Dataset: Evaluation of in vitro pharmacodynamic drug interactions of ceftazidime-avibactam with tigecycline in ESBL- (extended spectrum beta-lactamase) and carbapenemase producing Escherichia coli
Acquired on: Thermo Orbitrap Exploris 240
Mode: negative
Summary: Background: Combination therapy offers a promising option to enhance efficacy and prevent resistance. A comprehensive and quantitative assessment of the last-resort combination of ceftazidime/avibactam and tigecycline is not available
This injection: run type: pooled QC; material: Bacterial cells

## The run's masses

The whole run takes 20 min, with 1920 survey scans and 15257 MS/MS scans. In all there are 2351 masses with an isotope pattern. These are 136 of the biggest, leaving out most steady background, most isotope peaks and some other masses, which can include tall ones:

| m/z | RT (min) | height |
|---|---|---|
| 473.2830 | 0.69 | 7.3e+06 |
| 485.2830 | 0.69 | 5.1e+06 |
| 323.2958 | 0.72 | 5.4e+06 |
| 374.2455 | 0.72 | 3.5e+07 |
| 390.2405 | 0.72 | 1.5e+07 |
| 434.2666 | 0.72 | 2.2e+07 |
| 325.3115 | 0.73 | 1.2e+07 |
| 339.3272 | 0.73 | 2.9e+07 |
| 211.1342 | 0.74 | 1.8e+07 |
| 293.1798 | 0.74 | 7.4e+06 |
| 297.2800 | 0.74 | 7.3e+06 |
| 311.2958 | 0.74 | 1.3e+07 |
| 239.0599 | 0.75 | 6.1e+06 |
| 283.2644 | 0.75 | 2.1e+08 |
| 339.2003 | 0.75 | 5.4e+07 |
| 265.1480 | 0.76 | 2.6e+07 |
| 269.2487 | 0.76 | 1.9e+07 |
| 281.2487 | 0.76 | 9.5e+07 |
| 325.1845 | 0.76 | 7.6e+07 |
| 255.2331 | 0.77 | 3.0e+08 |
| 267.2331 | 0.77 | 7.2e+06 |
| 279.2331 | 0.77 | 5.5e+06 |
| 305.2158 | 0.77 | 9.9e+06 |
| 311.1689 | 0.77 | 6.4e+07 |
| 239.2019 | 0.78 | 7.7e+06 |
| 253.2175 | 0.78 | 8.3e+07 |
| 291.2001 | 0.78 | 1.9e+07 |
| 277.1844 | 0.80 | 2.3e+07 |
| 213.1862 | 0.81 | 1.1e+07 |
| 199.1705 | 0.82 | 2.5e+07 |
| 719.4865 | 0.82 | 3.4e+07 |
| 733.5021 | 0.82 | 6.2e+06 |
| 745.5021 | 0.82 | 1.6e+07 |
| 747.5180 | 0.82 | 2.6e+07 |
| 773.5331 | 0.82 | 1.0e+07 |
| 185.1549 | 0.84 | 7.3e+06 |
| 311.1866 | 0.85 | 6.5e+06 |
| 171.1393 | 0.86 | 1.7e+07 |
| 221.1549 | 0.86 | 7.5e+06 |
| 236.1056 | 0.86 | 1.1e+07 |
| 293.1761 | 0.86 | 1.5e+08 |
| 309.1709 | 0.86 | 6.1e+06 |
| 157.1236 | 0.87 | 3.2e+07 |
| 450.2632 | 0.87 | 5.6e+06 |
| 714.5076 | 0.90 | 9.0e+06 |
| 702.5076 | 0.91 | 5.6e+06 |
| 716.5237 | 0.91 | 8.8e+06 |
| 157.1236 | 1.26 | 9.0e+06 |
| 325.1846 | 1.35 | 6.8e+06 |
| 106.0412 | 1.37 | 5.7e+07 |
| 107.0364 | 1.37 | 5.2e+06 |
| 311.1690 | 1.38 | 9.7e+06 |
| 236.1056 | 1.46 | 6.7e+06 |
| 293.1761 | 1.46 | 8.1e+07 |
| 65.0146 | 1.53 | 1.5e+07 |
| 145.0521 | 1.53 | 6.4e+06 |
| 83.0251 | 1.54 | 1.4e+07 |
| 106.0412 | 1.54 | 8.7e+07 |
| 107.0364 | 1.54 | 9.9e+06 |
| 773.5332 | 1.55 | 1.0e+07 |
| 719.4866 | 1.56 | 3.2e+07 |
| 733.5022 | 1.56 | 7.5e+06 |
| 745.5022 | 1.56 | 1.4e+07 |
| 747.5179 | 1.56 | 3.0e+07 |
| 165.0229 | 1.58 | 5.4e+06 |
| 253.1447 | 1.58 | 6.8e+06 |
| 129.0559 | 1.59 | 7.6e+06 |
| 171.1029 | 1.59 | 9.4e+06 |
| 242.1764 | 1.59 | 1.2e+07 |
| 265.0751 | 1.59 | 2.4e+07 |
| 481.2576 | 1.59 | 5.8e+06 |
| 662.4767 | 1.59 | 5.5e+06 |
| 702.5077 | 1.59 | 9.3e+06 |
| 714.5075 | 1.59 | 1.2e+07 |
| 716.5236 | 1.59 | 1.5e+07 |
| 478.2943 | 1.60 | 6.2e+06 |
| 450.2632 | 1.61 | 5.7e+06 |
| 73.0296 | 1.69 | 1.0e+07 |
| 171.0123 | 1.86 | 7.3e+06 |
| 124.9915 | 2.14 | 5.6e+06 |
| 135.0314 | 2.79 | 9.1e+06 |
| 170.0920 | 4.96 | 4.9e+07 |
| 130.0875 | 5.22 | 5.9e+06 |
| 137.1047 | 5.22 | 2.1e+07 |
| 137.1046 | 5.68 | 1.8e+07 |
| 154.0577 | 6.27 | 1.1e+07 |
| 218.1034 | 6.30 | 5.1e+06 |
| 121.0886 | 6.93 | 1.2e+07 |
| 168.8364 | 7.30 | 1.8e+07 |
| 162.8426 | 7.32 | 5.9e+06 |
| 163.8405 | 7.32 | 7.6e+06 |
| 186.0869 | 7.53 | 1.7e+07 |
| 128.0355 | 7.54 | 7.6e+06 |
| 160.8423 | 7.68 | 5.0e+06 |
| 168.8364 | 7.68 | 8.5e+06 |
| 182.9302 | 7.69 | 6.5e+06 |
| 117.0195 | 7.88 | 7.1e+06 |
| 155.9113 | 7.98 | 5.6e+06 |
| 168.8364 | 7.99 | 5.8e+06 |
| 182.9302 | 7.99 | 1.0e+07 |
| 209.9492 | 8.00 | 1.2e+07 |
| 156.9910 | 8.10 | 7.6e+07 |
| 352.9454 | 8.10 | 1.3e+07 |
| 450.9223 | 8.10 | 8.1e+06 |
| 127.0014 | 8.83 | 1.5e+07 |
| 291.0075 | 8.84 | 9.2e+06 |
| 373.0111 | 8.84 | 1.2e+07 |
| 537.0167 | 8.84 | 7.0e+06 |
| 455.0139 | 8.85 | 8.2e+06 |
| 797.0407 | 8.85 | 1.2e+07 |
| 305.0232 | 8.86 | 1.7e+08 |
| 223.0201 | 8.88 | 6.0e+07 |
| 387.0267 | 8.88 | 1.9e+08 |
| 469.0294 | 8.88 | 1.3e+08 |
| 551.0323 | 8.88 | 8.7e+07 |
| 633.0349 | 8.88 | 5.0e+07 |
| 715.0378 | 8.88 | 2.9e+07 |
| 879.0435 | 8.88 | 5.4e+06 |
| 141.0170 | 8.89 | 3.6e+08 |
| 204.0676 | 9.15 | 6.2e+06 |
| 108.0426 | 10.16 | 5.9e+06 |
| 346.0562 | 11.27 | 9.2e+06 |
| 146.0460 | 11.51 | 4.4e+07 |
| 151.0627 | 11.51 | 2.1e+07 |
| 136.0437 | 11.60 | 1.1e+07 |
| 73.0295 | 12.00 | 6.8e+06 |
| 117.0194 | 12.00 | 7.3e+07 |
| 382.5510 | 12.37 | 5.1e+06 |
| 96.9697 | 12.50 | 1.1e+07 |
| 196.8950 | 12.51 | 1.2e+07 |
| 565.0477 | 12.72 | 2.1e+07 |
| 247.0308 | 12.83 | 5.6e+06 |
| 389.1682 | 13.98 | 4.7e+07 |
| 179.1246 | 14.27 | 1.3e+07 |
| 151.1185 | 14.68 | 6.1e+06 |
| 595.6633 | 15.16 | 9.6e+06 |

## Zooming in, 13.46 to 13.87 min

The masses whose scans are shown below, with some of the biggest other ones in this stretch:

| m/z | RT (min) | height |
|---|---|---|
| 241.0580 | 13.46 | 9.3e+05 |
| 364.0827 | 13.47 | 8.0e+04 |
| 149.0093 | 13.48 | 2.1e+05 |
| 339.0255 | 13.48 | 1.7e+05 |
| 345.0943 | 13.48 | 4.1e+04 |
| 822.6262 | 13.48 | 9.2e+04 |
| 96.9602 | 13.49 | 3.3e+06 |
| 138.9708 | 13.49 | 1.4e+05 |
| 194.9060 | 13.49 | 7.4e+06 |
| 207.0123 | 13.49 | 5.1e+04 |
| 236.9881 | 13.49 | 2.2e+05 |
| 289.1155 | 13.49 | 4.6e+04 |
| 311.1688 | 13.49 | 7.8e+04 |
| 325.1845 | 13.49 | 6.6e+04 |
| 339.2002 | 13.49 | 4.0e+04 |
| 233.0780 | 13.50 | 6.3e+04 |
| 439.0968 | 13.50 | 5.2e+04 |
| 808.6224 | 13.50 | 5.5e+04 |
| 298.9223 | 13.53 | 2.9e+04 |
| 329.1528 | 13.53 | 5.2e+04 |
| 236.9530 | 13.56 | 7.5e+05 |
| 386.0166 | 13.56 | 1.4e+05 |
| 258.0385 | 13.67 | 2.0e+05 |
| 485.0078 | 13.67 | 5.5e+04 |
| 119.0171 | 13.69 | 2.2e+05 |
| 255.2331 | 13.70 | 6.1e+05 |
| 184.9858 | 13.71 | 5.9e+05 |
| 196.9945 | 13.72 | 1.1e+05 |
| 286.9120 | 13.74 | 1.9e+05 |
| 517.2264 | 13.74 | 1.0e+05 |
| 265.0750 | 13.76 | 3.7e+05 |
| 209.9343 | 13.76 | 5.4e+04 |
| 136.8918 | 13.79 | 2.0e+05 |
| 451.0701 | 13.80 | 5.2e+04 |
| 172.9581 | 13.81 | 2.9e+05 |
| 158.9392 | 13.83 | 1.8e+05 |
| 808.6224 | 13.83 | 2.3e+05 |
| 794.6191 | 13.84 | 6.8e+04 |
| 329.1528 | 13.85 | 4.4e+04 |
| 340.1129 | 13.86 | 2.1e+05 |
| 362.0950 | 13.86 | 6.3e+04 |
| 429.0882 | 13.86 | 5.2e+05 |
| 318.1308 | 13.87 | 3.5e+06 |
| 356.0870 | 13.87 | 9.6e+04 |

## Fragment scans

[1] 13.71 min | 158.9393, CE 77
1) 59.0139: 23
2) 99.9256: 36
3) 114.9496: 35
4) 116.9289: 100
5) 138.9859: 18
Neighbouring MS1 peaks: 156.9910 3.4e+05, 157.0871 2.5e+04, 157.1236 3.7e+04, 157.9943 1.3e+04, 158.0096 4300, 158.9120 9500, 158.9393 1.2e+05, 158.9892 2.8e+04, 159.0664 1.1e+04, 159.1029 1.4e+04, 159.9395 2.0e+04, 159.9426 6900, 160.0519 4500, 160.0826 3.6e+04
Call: Likely inorganic or metal-containing ion.

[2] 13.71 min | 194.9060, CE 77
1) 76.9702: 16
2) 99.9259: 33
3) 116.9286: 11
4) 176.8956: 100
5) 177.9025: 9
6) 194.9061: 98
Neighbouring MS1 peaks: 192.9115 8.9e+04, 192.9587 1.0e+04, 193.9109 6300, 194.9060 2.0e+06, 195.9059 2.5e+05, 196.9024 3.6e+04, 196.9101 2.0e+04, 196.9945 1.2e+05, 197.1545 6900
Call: Likely inorganic or metal-containing ion.

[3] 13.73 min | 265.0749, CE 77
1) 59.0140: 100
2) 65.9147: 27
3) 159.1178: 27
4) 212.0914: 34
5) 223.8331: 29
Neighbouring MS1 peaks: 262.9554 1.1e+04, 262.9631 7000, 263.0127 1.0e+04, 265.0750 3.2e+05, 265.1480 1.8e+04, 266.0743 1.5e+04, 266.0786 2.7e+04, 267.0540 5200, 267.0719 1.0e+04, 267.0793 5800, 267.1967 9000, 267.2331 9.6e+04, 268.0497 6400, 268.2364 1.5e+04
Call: The ion is C10H17O6S-. A better scan would help confirm this.

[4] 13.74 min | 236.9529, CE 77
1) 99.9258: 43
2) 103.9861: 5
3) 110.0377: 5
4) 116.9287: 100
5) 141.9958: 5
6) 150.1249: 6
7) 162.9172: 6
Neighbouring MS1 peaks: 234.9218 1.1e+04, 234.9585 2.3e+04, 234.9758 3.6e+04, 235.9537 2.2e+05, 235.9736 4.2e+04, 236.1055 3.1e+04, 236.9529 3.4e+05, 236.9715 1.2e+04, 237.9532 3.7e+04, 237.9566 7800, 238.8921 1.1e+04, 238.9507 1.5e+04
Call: Likely inorganic or metal-containing ion. A better scan would help confirm this.

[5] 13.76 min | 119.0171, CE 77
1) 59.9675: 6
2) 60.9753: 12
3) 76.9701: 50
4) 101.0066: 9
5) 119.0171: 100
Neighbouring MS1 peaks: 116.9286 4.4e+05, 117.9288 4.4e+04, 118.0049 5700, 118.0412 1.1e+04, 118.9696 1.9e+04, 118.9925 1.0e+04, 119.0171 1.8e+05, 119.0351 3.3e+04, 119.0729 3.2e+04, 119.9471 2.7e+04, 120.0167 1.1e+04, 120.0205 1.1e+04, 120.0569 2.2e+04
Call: Ion formula probably C4H7O2S-. Likely class: Sulfonyls.
Peaks:
- 60.9753 = CHOS- (C3H6O lost)
- 76.9701 = CHO2S- (C3H6 lost)
- 101.0066 = C4H5OS- (H2O lost)
- 119.0171 = C4H7O2S- (precursor)

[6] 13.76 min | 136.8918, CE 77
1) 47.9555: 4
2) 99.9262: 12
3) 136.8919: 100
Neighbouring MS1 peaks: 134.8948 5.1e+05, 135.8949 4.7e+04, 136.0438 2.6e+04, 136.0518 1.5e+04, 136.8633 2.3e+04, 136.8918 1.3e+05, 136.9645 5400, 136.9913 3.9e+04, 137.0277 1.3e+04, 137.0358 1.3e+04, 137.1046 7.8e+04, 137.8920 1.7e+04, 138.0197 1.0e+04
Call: Likely inorganic or metal-containing ion. A better scan would help confirm this. The spectrum may be mixed.

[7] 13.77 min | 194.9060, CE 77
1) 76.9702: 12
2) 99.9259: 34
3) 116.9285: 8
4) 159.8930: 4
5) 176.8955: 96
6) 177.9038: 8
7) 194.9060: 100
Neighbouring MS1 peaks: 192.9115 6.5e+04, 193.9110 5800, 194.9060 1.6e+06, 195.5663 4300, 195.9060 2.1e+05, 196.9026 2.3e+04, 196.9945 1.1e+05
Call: Likely inorganic or metal-containing ion.

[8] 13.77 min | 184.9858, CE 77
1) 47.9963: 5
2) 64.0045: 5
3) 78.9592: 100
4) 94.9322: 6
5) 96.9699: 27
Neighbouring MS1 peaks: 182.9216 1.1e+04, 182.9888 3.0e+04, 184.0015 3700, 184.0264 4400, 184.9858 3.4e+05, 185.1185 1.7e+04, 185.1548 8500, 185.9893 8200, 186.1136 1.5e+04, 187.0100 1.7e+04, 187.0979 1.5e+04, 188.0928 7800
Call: Tentatively 3-phosphoglyceric acid, O=C(O)C(O)COP(=O)(O)O or a related isomer (C3H7O7P, [M-H]-).
Peaks:
- 78.9592 = O3P-
- 96.9699 = H2O4P- (C3H4O3 lost)
Possible structures for C3H7O7P [M-H]- (probability):
- 3-phosphoglyceric acid, O=C(O)C(O)COP(=O)(O)O (0.48)
- 2-phosphoglyceric acid, O=C(O)C(CO)OP(=O)(O)O (0.12)
- something else (0.40)

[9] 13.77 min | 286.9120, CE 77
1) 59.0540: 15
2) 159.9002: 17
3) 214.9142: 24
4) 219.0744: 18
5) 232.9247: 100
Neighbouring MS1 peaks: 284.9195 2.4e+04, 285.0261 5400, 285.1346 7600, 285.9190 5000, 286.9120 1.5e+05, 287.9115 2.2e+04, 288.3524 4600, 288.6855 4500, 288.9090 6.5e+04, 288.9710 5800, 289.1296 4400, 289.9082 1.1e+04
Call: Likely inorganic or metal-containing ion.

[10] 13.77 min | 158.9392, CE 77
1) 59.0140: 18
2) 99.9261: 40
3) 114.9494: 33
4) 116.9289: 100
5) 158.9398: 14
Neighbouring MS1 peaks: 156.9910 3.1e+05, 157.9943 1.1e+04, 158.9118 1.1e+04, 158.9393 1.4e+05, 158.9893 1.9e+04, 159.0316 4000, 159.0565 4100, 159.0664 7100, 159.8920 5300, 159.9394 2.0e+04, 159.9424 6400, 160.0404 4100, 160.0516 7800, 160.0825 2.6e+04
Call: Likely inorganic or metal-containing ion.

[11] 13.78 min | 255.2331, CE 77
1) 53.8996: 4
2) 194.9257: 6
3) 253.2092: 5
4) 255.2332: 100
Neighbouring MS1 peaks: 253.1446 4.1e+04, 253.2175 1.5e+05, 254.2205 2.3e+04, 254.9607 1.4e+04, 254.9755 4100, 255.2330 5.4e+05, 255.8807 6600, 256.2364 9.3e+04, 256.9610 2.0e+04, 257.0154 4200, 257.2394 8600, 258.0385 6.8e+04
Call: The ion is C16H31O2-.

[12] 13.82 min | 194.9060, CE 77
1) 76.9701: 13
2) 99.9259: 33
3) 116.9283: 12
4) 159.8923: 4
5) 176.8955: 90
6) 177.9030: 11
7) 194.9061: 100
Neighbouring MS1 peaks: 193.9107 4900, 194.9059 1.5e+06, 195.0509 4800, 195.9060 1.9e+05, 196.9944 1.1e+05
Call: Likely inorganic or metal-containing ion.

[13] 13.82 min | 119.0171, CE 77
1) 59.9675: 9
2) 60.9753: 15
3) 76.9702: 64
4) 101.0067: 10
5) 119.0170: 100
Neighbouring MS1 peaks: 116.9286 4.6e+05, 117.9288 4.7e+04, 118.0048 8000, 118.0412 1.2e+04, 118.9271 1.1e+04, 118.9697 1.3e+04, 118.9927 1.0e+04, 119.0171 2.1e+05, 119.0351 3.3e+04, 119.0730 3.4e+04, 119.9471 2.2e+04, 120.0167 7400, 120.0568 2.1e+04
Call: Ion formula probably C4H7O2S-. Likely class: Sulfonyls.
Peaks:
- 60.9753 = CHOS- (C3H6O lost)
- 76.9702 = CHO2S- (C3H6 lost)
- 101.0067 = C4H5OS- (H2O lost)
- 119.0170 = C4H7O2S- (precursor)

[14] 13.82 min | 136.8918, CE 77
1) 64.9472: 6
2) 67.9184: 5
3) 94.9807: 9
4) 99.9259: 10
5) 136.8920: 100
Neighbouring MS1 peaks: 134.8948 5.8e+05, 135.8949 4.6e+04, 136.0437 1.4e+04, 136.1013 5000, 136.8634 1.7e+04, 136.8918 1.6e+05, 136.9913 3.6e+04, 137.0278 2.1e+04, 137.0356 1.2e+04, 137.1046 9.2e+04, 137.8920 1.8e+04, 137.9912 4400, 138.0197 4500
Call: Likely inorganic or metal-containing ion. The spectrum may be mixed.

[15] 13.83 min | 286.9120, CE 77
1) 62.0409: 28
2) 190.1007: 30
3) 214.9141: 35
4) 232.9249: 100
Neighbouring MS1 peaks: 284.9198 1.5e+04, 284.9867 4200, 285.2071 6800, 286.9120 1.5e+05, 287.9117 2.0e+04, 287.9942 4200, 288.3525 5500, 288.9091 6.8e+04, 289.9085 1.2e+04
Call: Likely inorganic or metal-containing ion. A better scan would help confirm this.

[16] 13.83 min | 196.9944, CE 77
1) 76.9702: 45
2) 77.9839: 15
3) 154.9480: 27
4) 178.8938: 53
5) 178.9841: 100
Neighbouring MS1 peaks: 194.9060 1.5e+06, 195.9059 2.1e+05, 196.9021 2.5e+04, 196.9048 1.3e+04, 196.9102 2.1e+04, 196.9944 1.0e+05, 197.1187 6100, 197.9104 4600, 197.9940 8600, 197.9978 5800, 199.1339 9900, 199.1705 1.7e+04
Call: Likely inorganic or metal-containing ion.

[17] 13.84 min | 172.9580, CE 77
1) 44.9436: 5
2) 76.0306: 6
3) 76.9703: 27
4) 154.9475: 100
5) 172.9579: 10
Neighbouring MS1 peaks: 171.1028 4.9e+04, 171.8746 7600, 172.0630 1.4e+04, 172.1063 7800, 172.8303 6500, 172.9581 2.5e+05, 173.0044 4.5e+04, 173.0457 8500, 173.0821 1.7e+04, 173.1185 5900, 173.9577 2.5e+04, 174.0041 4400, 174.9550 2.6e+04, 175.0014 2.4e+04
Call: Likely inorganic or metal-containing ion.

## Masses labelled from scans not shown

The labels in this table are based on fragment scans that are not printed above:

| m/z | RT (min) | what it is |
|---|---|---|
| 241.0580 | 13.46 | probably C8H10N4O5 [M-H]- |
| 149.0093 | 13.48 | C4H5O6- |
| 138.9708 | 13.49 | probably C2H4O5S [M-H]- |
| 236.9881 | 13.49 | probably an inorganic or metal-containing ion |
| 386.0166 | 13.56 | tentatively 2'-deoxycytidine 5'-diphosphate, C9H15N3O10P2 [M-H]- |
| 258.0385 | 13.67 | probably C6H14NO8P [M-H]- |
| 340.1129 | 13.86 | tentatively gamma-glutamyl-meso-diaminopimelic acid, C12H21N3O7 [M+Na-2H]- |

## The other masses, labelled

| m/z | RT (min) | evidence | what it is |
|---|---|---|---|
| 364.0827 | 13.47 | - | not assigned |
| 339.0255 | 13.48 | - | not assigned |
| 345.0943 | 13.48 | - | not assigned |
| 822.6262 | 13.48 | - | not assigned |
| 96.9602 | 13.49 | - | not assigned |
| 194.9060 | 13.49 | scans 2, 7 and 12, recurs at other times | probably an inorganic or metal-containing ion (perhaps background, or a peak's tail) |
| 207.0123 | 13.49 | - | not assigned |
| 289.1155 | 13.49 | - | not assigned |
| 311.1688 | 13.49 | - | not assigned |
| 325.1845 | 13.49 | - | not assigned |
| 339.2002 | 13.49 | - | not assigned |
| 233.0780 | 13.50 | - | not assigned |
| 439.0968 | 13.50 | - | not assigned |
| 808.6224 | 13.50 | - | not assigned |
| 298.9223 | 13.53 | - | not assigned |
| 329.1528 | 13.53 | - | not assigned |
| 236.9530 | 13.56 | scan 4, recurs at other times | probably an inorganic or metal-containing ion (perhaps background, or a peak's tail) |
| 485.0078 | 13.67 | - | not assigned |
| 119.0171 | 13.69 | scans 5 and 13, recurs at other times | tentatively C4H7O2S- (perhaps background, or a peak's tail) |
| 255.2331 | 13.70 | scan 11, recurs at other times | probably C16H31O2- (perhaps background, or a peak's tail) |
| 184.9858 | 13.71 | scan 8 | tentatively 3-phosphoglyceric acid or an isomer, C3H7O7P [M-H]- |
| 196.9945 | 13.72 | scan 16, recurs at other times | probably an inorganic or metal-containing ion (perhaps background, or a peak's tail) |
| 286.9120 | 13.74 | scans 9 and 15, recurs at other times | probably an inorganic or metal-containing ion (perhaps background, or a peak's tail) |
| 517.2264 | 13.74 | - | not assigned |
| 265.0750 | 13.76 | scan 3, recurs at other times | probably C10H17O6S- (perhaps background, or a peak's tail) |
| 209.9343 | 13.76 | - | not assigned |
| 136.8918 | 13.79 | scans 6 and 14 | probably an inorganic or metal-containing ion |
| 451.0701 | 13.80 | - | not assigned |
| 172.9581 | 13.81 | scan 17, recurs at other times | probably an inorganic or metal-containing ion (perhaps background, or a peak's tail) |
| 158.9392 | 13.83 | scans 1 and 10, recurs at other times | probably an inorganic or metal-containing ion (perhaps background, or a peak's tail) |
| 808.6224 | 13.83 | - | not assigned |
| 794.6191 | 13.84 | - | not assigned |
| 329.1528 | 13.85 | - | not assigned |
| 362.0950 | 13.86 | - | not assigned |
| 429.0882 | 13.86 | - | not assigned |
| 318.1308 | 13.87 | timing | probably [M-H]- of the molecule that gives 340.1129 (tentatively gamma-glutamyl-meso-diaminopimelic acid) |
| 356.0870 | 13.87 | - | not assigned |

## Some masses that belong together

- At 13.86 min, 2 masses probably come from one molecule, tentatively gamma-glutamyl-meso-diaminopimelic acid (C12H21N3O7): 340.1129 [M+Na-2H]- and 318.1308 [M-H]-.